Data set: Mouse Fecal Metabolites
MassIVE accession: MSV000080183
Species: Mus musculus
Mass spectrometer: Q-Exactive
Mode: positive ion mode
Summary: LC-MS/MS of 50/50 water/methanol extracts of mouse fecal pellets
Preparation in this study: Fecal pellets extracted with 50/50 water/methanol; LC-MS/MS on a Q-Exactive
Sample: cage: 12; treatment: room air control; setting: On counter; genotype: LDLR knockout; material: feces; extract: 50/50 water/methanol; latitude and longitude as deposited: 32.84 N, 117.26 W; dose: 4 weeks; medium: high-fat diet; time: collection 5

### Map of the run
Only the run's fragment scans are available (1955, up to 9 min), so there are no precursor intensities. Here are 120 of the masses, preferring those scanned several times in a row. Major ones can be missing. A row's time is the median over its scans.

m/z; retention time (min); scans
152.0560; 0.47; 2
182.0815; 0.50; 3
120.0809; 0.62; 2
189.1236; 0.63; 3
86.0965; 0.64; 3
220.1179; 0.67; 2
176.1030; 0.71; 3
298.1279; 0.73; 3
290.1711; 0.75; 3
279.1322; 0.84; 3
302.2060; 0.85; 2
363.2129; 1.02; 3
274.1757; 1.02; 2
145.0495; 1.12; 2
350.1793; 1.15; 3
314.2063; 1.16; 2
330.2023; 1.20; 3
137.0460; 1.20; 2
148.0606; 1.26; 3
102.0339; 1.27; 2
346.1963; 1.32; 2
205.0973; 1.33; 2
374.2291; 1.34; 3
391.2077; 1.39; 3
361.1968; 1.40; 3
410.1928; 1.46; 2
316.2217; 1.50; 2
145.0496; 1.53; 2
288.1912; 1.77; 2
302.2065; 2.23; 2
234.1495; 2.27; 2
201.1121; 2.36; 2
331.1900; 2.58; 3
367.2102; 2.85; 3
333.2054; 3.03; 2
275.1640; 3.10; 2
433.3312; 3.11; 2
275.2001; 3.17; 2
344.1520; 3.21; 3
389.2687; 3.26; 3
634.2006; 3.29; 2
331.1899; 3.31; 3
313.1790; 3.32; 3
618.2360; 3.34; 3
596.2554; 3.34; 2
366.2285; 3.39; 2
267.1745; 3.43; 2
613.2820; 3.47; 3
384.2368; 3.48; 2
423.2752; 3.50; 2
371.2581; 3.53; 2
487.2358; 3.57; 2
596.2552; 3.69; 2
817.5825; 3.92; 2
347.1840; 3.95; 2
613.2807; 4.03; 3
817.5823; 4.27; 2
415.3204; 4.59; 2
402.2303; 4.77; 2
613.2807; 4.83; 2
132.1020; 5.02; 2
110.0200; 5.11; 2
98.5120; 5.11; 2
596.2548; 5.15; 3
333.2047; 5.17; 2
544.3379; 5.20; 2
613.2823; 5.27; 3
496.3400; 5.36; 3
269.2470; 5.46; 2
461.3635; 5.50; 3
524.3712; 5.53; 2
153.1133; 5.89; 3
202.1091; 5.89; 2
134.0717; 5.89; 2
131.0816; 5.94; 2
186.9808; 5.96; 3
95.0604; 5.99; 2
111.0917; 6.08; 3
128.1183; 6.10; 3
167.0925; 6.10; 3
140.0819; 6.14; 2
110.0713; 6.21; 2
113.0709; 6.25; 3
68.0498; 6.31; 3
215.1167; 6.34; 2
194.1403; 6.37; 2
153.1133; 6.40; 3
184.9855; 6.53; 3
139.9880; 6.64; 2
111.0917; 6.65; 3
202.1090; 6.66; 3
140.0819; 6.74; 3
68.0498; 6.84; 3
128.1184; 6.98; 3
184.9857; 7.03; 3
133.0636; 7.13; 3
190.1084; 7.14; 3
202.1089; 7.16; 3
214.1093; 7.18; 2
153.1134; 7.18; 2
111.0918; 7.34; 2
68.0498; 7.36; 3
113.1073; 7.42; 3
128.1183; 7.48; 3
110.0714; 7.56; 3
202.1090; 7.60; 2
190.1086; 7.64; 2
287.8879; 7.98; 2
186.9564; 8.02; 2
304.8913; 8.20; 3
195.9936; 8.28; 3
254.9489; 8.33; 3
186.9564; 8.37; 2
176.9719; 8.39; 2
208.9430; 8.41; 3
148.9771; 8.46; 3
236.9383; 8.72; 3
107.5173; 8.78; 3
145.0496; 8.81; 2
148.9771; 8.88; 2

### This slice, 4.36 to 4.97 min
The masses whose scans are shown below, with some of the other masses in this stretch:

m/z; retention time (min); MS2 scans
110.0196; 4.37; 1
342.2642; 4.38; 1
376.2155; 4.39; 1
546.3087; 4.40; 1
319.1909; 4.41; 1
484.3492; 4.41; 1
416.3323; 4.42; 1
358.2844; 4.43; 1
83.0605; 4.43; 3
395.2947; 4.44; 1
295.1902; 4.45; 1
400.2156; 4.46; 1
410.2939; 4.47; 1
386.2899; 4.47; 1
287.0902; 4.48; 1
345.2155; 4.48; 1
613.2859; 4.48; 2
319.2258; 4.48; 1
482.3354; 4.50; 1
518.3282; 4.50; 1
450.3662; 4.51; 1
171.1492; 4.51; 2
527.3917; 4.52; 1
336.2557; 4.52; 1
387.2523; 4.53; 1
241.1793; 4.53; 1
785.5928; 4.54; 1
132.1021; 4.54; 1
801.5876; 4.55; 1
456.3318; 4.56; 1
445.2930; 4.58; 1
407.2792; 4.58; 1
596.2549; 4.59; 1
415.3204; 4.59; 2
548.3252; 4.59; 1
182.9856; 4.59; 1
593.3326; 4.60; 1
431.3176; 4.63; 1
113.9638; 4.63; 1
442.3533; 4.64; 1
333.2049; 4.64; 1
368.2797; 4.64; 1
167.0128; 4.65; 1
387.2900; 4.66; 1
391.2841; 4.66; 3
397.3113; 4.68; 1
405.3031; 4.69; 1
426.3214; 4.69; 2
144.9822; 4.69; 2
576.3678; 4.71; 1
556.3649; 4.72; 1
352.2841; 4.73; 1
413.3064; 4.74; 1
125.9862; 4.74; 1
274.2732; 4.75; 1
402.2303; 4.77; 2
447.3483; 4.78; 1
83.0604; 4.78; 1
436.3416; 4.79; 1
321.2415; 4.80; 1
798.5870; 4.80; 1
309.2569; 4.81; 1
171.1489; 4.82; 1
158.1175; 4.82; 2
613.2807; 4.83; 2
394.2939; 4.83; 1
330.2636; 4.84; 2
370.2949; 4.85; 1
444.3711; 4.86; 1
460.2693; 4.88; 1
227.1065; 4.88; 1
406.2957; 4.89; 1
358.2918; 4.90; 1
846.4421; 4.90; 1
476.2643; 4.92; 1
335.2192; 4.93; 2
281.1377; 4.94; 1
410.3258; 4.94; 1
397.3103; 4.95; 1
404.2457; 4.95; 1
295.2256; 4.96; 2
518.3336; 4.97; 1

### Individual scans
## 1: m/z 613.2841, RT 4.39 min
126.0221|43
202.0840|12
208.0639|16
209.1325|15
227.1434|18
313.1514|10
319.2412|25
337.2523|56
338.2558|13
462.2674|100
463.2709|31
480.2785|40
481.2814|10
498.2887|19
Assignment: [M+NH4]+ of C26H45NO10S2; a weak lead is 3-Sulfocholyltaurine, CC(CCC(=O)NCCS(=O)(=O)O)C1CCC2C3C(O)CC4CC(OS(=O)(=O)O)CCC4(C)C3CC(O)C12C or something close to it.
Peak assignments: 498.2887: C23H48NO6S2+; 227.1434: C16H19O+; 208.0639: C7H14NO4S+; 126.0221: C2H8NO3S+
Chance of each structure for C26H45NO10S2 [M+NH4]+: 3-Sulfocholyltaurine, CC(CCC(=O)NCCS(=O)(=O)O)C1CCC2C3C(O)CC4CC(OS(=O)(=O)O)CCC4(C)C3CC(O)C12C, p=0.28; CC(CCC(=O)NCCS(=O)(=O)O)C1CCC2C3C(OS(=O)(=O)O)CC4CC(O)CCC4(C)C3CC(O)C12C, p=0.14; CC(CCC(=O)NCCS(=O)(=O)O)C1CCC2C3C(O)CC4CC(O)CCC4(C)C3CC(OS(=O)(=O)O)C12C (in silico), p=0.03; something else, p=0.55

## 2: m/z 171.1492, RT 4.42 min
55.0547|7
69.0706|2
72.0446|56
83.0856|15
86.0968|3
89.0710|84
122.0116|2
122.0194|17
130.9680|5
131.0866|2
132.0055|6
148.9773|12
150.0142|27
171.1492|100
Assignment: [M+H]+ of C9H18N2O; best candidate, uncertain: 3-Cyclohexyl-1,1-dimethylurea, CN(C)C(=O)NC1CCCCC1. Likely class: Organic carbonic acids and derivatives.
Peak assignments: 171.1492: C9H19N2O+ (precursor); 89.0710: C3H9N2O+ (C6H10 lost); 83.0856: C6H11+ (C3H8N2O lost); 72.0446: C3H6NO+ (C6H13N lost); 55.0547: C4H7+
Chance of each structure for C9H18N2O [M+H]+: 3-Cyclohexyl-1,1-dimethylurea, CN(C)C(=O)NC1CCCCC1, p=0.63; something else, p=0.37

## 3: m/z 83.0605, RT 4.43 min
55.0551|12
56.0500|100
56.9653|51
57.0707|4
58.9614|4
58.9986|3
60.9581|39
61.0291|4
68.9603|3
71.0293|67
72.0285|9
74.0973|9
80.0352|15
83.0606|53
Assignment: Composition C4H7N2+; not identified further. This scan alone may not settle the call. Much of the strong signal is not assigned to this ion.

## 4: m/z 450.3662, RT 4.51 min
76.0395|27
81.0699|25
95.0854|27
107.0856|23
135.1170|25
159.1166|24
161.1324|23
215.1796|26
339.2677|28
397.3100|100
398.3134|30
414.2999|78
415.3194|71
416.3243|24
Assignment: Fragments with one fitting formula: 161.1324 C12H17+, 159.1166 C12H15+, 135.1170 C10H15+, 107.0856 C8H11+, 95.0854 C7H11+, 81.0699 C6H9+, 76.0395 C2H6NO2+.

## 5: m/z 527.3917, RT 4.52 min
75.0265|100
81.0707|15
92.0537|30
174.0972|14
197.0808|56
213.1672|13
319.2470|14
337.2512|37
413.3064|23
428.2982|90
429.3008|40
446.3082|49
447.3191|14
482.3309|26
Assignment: Likely formula C29H51NO4S ([M+NH4]+, ion C29H55N2O4S+).
Peak assignments: 482.3309: C27H48NO4S+ (C2H7N lost); 447.3191: C27H45NO2S+•; 446.3082: C27H44NO2S+; 428.2982: C27H42NOS+; 413.3064: C24H45O3S+; 319.2470: C21H35S+; 213.1672: C13H25S+; 197.0808: C10H13O4+; 92.0537: C3H10NS+; 81.0707: C6H9+; 75.0265: C3H7S+

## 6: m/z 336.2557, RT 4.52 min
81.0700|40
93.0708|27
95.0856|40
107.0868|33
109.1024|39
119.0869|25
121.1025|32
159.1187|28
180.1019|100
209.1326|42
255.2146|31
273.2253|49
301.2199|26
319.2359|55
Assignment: Composition C20H34NO3+; not identified further. This scan alone may not settle the call.

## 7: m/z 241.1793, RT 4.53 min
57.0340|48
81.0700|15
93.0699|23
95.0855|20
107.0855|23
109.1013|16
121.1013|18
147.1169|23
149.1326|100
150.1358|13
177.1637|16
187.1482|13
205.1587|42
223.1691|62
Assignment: Likely formula C14H24O3 ([M+H]+, ion C14H25O3+).
Peak assignments: 223.1691: C14H23O2+ (H2O lost); 205.1587: C14H21O+ (2 H2O lost); 187.1482: C14H19+ (3 H2O lost); 177.1637: C13H21+ (CH2O2 + H2O lost); 149.1326: C11H17+ (C3H8O3 lost); 147.1169: C11H15+; 121.1013: C9H13+; 109.1013: C8H13+; 107.0855: C8H11+; 95.0855: C7H11+; 93.0699: C7H9+; 81.0700: C6H9+; 57.0340: C3H5O+

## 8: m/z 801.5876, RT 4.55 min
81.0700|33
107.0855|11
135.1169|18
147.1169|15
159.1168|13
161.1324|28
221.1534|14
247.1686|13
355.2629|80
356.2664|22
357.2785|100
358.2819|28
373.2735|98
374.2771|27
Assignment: Fragments with one fitting formula: 161.1324 C12H17+, 159.1168 C12H15+, 147.1169 C11H15+, 135.1169 C10H15+, 107.0855 C8H11+, 81.0700 C6H9+.

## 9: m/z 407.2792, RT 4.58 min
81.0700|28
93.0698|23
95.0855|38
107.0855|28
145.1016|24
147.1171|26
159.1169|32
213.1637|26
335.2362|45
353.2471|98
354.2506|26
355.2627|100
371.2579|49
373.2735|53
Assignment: Composition C24H39O5+; not identified further.
Peak assignments: 371.2579: C24H35O3+ (2 H2O lost); 353.2471: C24H33O2+ (3 H2O lost); 335.2362: C24H31O+; 213.1637: C16H21+; 159.1169: C12H15+; 147.1171: C11H15+; 145.1016: C11H13+; 107.0855: C8H11+; 95.0855: C7H11+; 93.0698: C7H9+; 81.0700: C6H9+

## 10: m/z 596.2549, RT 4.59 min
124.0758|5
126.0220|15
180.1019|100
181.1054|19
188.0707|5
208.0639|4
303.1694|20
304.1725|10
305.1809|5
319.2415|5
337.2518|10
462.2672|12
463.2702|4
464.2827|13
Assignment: Ion formula probably C26H46NO10S2+.
Peak assignments: 464.2827: C22H42NO9+; 337.2518: C24H33O+; 319.2415: C24H31+; 208.0639: C7H14NO4S+; 188.0707: C11H10NO2+; 180.1019: C10H14NO2+; 126.0220: C2H8NO3S+; 124.0758: C7H10NO+

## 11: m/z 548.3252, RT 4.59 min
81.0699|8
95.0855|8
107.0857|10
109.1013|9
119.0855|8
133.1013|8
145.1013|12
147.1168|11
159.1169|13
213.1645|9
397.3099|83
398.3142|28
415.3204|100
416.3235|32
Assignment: Appears at about the same time as scan 5, and together they fit one molecule, C29H51NO4S, as [M+NH4]+ there and [M+K]+ here. From this scan alone: Likely formula C27H46O8S ([M+NH4]+, ion C27H50NO8S+).

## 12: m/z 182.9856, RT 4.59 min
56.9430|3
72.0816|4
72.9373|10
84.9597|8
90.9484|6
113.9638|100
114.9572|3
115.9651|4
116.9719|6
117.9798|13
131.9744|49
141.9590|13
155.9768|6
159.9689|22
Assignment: Reads as inorganic or metal-containing ion.

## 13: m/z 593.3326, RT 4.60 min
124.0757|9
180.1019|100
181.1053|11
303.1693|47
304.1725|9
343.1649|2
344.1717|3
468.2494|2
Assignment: [M+H]+ of C33H44N4O6; best candidate, uncertain: Urobilinogen, CCC1=C(C)C(Cc2[nH]c(Cc3[nH]c(CC4NC(=O)C(C)=C4CC)c(C)c3CCC(=O)O)c(CCC(=O)O)c2C)NC1=O.
Peak assignments: 303.1693: C17H23N2O3+; 180.1019: C10H14NO2+; 124.0757: C7H10NO+
Chance of each structure for C33H44N4O6 [M+H]+: Urobilinogen, CCC1=C(C)C(Cc2[nH]c(Cc3[nH]c(CC4NC(=O)C(C)=C4CC)c(C)c3CCC(=O)O)c(CCC(=O)O)c2C)NC1=O, p=0.65; CCC1=C(C)C(Cc2[nH]c(Cc3[nH]c(CC4NC(=O)C(CC)=C4C)c(C)c3CCC(=O)O)c(CCC(=O)O)c2C)NC1=O, p=0.06; something else, p=0.29

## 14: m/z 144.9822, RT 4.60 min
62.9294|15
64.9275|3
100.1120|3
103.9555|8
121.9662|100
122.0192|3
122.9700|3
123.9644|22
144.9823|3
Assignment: Reads as inorganic or metal-containing ion.

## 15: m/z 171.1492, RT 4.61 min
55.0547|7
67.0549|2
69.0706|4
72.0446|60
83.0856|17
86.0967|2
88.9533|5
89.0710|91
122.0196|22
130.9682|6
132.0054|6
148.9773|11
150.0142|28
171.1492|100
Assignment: [M+H]+ of C9H18N2O; best candidate, uncertain: 3-Cyclohexyl-1,1-dimethylurea, CN(C)C(=O)NC1CCCCC1.
Peak assignments: 171.1492: C9H19N2O+ (precursor); 89.0710: C3H9N2O+ (C6H10 lost); 83.0856: C6H11+ (C3H8N2O lost); 72.0446: C3H6NO+ (C6H13N lost); 69.0706: C5H9+; 55.0547: C4H7+
Chance of each structure for C9H18N2O [M+H]+: 3-Cyclohexyl-1,1-dimethylurea, CN(C)C(=O)NC1CCCCC1, p=0.63; something else, p=0.37

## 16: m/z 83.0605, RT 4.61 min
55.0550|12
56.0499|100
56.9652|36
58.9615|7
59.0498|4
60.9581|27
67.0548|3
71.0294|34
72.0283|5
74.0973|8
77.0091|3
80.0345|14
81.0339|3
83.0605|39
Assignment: Composition C4H7N2+; not identified further. This scan alone may not settle the call.

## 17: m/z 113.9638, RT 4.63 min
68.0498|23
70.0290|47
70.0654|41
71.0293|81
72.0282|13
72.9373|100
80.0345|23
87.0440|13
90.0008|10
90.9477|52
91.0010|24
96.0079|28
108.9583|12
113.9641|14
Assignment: Likely iron adduct ion: FeC2H4NO+. This scan alone may not settle the call.

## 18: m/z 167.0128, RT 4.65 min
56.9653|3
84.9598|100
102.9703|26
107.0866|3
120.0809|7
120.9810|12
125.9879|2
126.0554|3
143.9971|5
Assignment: Reads as inorganic or metal-containing ion.

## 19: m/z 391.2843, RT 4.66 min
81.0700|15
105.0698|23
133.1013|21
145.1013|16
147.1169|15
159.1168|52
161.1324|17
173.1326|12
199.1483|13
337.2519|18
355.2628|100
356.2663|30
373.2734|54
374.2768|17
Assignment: Likely cholic acid, CC(CCC(=O)O)C1CCC2C3C(O)CC4CC(O)CCC4(C)C3CC(O)C12C or a close isomer (C24H40O5, [M+H-H2O]+). Likely class: Steroids and steroid derivatives.
Peak assignments: 373.2734: C24H37O3+ (H2O lost); 355.2628: C24H35O2+ (2 H2O lost); 337.2519: C24H33O+ (3 H2O lost); 199.1483: C15H19+; 173.1326: C13H17+; 161.1324: C12H17+; 159.1168: C12H15+; 147.1169: C11H15+; 145.1013: C11H13+; 133.1013: C10H13+; 105.0698: C8H9+; 81.0700: C6H9+
Chance of each structure: cholic acid, CC(CCC(=O)O)C1CCC2C3C(O)CC4CC(O)CCC4(C)C3CC(O)C12C as [M+H-H2O]+, p=0.35; CC(CCC(=O)O)C1CCC2C3CCC4CC(O)CCC4(C)C34OC4CC12C as [M+H]+, p=0.04; 3beta-Hydroxy-11-oxo-5beta-cholan-24-oic Acid, CC(CCC(=O)O)C1CCC2C3CCC4CC(O)CCC4(C)C3C(=O)CC12C as [M+H]+, p=0.04; CC(CCC(=O)O)C1CCC2C3C(O)CC4CC(O)CCC4(C)C3C(O)CC12C as [M+H-H2O]+, p=0.04; 3alpha,12alpha,15alpha-Trihydroxy-5beta-cholan-24-oic Acid, CC(CCC(=O)O)C1CC(O)C2C3CCC4CC(O)CCC4(C)C3CC(O)C12C as [M+H-H2O]+, p=0.04; something else, p=0.49

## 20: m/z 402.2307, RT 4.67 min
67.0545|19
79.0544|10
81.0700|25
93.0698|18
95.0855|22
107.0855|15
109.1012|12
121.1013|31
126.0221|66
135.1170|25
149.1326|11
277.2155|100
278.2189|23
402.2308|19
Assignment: Tentatively the lipid FA 18:3;O amide of taurine (C20H35NO5S, [M+H]+).
Peak assignments: 402.2308: C20H36NO5S+ (precursor); 277.2155: C18H29O2+; 149.1326: C11H17+; 135.1170: C10H15+; 126.0221: C2H8NO3S+; 121.1013: C9H13+; 109.1012: C8H13+; 107.0855: C8H11+; 95.0855: C7H11+; 93.0698: C7H9+; 81.0700: C6H9+; 79.0544: C6H7+; 67.0545: C5H7+

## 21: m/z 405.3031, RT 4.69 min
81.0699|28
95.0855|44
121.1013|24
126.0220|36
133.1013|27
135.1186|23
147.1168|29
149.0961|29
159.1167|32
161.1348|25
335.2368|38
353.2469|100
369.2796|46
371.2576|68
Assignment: Likely formula C25H40O4 ([M+H]+, ion C25H41O4+). This scan alone may not settle the call.
Peak assignments: 371.2576: C24H35O3+; 369.2796: C25H37O2+ (2 H2O lost); 353.2469: C24H33O2+; 335.2368: C24H31O+; 159.1167: C12H15+; 149.0961: C10H13O+; 147.1168: C11H15+; 133.1013: C10H13+; 121.1013: C9H13+; 95.0855: C7H11+; 81.0699: C6H9+
Chance of each structure for C25H40O4 [M+H]+: COC(=O)CCC(C)C1CCC2C3C(=O)CC4CC(O)CCC4(C)C3CCC12C, p=0.17; COC(=O)CCC(C)C1CCC2C3CC(=O)C4CC(O)CCC4(C)C3CCC12C, p=0.06; something else, p=0.77

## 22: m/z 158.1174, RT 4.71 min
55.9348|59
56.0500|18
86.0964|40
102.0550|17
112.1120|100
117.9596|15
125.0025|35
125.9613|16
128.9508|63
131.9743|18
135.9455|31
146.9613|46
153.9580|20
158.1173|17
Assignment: Likely formula C8H15NO2 ([M+H]+, ion C8H16NO2+). Much of the strong signal is not assigned to this ion.

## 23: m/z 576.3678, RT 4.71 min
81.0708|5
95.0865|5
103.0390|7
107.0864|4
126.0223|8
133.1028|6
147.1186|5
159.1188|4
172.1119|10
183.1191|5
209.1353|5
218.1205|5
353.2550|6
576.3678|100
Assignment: Fragments with one fitting formula: 172.1119 C12H14N+, 107.0864 C8H11+, 103.0390 C4H7O3+, 95.0865 C7H11+, 81.0708 C6H9+.

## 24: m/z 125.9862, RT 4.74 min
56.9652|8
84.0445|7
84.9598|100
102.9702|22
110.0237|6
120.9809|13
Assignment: Likely calcium adduct ion: CaC3H4NO2+.

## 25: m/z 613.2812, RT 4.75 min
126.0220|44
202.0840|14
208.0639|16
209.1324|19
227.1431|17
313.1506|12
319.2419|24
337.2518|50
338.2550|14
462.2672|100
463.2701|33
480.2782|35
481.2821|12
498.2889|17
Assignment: [M+NH4]+ of C26H45NO10S2; a weak lead is 3-Sulfocholyltaurine, CC(CCC(=O)NCCS(=O)(=O)O)C1CCC2C3C(O)CC4CC(OS(=O)(=O)O)CCC4(C)C3CC(O)C12C or something close to it. Likely class: Steroids and steroid derivatives.
Peak assignments: 498.2889: C23H48NO6S2+; 227.1431: C16H19O+; 208.0639: C7H14NO4S+; 126.0220: C2H8NO3S+
Chance of each structure for C26H45NO10S2 [M+NH4]+: 3-Sulfocholyltaurine, CC(CCC(=O)NCCS(=O)(=O)O)C1CCC2C3C(O)CC4CC(OS(=O)(=O)O)CCC4(C)C3CC(O)C12C, p=0.28; CC(CCC(=O)NCCS(=O)(=O)O)C1CCC2C3C(OS(=O)(=O)O)CC4CC(O)CCC4(C)C3CC(O)C12C, p=0.14; CC(CCC(=O)NCCS(=O)(=O)O)C1CCC2C3C(O)CC4CC(O)CCC4(C)C3CC(OS(=O)(=O)O)C12C (in silico), p=0.03; something else, p=0.55

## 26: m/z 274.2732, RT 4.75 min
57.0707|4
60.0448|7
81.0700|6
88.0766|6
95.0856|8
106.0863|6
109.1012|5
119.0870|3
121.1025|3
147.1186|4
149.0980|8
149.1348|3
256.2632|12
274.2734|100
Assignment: Ion formula probably C16H36NO2+.
Peak assignments: 274.2734: C16H36NO2+ (precursor); 256.2632: C16H34NO+ (H2O lost); 109.1012: C8H13+; 106.0863: C4H12NO2+; 95.0856: C7H11+; 88.0766: C4H10NO+; 81.0700: C6H9+; 60.0448: C2H6NO+; 57.0707: C4H9+

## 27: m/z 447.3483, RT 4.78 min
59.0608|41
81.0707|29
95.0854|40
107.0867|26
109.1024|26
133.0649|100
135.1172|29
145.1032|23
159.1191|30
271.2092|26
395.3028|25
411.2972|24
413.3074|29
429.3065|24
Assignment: Ion formula probably C28H47O4+. This scan alone may not settle the call. Much of the strong signal is not assigned to this ion.

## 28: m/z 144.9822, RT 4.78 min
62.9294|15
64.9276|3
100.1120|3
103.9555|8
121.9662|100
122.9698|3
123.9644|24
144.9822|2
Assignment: Reads as inorganic or metal-containing ion.

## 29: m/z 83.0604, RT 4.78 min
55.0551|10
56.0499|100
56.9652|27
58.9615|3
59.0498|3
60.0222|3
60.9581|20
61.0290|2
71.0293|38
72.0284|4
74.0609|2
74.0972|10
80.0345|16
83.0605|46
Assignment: Composition C4H7N2+; not identified further. This scan alone may not settle the call.

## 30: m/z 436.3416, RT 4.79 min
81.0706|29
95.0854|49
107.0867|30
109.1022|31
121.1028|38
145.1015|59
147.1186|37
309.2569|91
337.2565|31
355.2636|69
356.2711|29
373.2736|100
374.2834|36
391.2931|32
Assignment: Likely formula C26H42O4 ([M+NH4]+, ion C26H46NO4+).
Peak assignments: 374.2834: C24H38O3+•; 373.2736: C24H37O3+; 356.2711: C24H36O2+•; 355.2636: C24H35O2+; 309.2569: C23H33+; 145.1015: C11H13+; 109.1022: C8H13+; 107.0867: C8H11+; 95.0854: C7H11+; 81.0706: C6H9+
Chance of each structure for C26H42O4 [M+NH4]+: CCOC(=O)CCC(C)C1CCC2C3CCC4CC(O)CCC4(C)C3CC(=O)C12C (in silico), p=0.13; COC(=O)CCC(C)C1CCC2C3CCC4CC(OC)CCC4(C)C3CC(=O)C12C, p=0.06; something else, p=0.81

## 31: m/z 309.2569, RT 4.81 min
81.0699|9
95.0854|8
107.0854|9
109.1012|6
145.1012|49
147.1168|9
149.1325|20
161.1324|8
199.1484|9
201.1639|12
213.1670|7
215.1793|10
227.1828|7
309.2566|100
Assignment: Ion formula probably C23H33+.
Peak assignments: 309.2566: C23H33+ (precursor); 215.1793: C16H23+ (C7H10 lost); 201.1639: C15H21+; 199.1484: C15H19+; 161.1324: C12H17+; 149.1325: C11H17+; 147.1168: C11H15+; 145.1012: C11H13+; 109.1012: C8H13+; 107.0854: C8H11+; 95.0854: C7H11+; 81.0699: C6H9+

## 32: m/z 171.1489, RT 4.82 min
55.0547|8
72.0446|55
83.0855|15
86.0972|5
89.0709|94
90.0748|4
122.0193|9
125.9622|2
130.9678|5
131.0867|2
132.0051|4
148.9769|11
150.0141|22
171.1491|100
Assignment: [M+H]+ of C9H18N2O; best candidate, uncertain: 3-Cyclohexyl-1,1-dimethylurea, CN(C)C(=O)NC1CCCCC1. Likely class: Organic carbonic acids and derivatives.
Peak assignments: 171.1491: C9H19N2O+ (precursor); 89.0709: C3H9N2O+ (C6H10 lost); 86.0972: C5H12N+ (C4H7NO lost); 83.0855: C6H11+ (C3H8N2O lost); 72.0446: C3H6NO+ (C6H13N lost); 55.0547: C4H7+
Chance of each structure for C9H18N2O [M+H]+: 3-Cyclohexyl-1,1-dimethylurea, CN(C)C(=O)NC1CCCCC1, p=0.63; something else, p=0.37

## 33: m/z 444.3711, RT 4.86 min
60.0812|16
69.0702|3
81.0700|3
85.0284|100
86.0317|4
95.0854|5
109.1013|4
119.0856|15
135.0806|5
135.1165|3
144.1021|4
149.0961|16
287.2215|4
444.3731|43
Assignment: Likely formula C25H49NO5 ([M+H]+, ion C25H50NO5+).
Peak assignments: 444.3731: C25H50NO5+ (precursor); 149.0961: C10H13O+; 144.1021: C7H14NO2+; 135.0806: C9H11O+; 119.0856: C9H11+; 95.0854: C7H11+; 85.0284: C4H5O2+; 60.0812: C3H10N+

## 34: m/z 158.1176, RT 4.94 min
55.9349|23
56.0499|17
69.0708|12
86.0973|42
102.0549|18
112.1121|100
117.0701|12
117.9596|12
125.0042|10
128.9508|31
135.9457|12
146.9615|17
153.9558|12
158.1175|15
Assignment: Likely formula C8H15NO2 ([M+H]+, ion C8H16NO2+).
Peak assignments: 158.1175: C8H16NO2+ (precursor); 112.1121: C7H14N+ (CH2O2 lost); 102.0549: C4H8NO2+ (C4H8 lost); 86.0973: C5H12N+ (C3H4O2 lost); 69.0708: C5H9+ (C3H7NO2 lost); 56.0499: C3H6N+

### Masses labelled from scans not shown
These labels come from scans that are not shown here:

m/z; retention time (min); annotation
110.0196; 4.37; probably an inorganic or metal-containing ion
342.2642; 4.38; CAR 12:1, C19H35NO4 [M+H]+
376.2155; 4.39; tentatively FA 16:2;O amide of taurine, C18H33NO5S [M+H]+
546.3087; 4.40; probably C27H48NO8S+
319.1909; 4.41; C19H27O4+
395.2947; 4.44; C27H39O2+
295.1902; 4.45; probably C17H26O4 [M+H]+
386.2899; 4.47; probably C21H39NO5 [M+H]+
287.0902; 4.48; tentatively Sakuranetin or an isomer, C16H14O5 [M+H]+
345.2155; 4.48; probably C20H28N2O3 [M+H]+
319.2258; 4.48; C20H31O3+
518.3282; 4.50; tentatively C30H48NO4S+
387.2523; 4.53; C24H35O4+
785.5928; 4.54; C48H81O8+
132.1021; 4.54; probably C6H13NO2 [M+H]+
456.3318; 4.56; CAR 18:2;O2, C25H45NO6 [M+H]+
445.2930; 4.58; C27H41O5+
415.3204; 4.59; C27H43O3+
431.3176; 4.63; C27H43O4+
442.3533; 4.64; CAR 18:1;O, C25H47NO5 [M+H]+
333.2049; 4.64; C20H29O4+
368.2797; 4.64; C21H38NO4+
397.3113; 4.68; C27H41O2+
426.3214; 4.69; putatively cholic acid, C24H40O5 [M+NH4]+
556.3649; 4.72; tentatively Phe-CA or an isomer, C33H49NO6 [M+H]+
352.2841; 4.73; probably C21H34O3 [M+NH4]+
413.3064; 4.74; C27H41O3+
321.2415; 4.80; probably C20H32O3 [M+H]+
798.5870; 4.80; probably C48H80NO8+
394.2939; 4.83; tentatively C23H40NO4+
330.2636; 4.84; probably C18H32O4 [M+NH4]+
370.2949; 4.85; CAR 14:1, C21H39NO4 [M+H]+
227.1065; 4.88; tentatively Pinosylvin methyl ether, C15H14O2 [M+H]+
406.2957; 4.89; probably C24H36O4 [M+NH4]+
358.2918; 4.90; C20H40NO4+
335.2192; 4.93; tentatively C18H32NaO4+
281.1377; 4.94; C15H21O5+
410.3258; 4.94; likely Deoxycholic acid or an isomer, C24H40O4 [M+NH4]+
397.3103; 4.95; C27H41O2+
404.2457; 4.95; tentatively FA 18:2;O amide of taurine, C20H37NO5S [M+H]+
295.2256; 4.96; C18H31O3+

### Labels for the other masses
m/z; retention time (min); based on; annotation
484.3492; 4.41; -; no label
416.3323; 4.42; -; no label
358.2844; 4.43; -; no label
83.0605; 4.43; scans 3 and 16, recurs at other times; probably C4H7N2+ (the spectrum may be mixed) (perhaps background, or a peak's tail)
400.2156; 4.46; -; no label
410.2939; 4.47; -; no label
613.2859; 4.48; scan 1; tentatively 3-Sulfocholyltaurine or an isomer, C26H45NO10S2 [M+NH4]+
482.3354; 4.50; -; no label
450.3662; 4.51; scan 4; no label
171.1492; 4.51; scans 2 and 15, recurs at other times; tentatively 3-Cyclohexyl-1,1-dimethylurea, C9H18N2O [M+H]+ (perhaps background, or a peak's tail)
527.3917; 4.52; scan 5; probably C29H51NO4S [M+NH4]+
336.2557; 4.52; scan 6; probably C20H34NO3+
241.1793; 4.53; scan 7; probably C14H24O3 [M+H]+
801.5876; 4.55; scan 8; no label
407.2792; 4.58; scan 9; C24H39O5+
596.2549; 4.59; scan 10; tentatively C26H46NO10S2+
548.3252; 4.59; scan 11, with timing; probably C27H46O8S [M+NH4]+, though it may just be [M+K]+ of the molecule that gives 527.3917 (C29H51NO4S)
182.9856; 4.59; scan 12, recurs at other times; probably an inorganic or metal-containing ion (perhaps background, or a peak's tail)
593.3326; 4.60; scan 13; tentatively Urobilinogen, C33H44N4O6 [M+H]+
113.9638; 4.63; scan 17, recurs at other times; probably an iron adduct ion (perhaps background, or a peak's tail)
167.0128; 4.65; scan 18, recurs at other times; probably an inorganic or metal-containing ion (perhaps background, or a peak's tail)
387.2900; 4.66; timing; probably [M+H-H2O]+ of the molecule that gives 405.3031 (C25H40O4)
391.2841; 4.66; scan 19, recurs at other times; likely cholic acid or an isomer, C24H40O5 [M+H-H2O]+ (perhaps background, or a peak's tail)
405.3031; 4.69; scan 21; probably C25H40O4 [M+H]+
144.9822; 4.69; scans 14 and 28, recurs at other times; probably an inorganic or metal-containing ion (perhaps background, or a peak's tail)
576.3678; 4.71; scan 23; no label
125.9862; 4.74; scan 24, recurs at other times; probably a calcium adduct ion (perhaps background, or a peak's tail)
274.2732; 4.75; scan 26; tentatively C16H36NO2+
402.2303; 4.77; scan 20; tentatively FA 18:3;O amide of taurine, C20H35NO5S [M+H]+
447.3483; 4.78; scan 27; tentatively C28H47O4+ (the spectrum may be mixed)
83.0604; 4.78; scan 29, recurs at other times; probably C4H7N2+ (perhaps background, or a peak's tail)
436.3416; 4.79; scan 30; probably C26H42O4 [M+NH4]+
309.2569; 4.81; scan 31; tentatively C23H33+
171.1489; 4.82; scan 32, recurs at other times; tentatively 3-Cyclohexyl-1,1-dimethylurea, C9H18N2O [M+H]+ (perhaps background, or a peak's tail)
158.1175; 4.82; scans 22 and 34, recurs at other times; probably C8H15NO2 [M+H]+ (the spectrum may be mixed) (perhaps background, or a peak's tail)
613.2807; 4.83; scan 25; tentatively 3-Sulfocholyltaurine or an isomer, C26H45NO10S2 [M+NH4]+
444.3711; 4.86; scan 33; probably C25H49NO5 [M+H]+
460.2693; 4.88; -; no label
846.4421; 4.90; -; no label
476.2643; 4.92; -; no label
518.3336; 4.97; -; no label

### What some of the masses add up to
- At 4.69 min, 2 masses probably come from one molecule, C25H40O4: 405.3031 [M+H]+ and 387.2900 [M+H-H2O]+.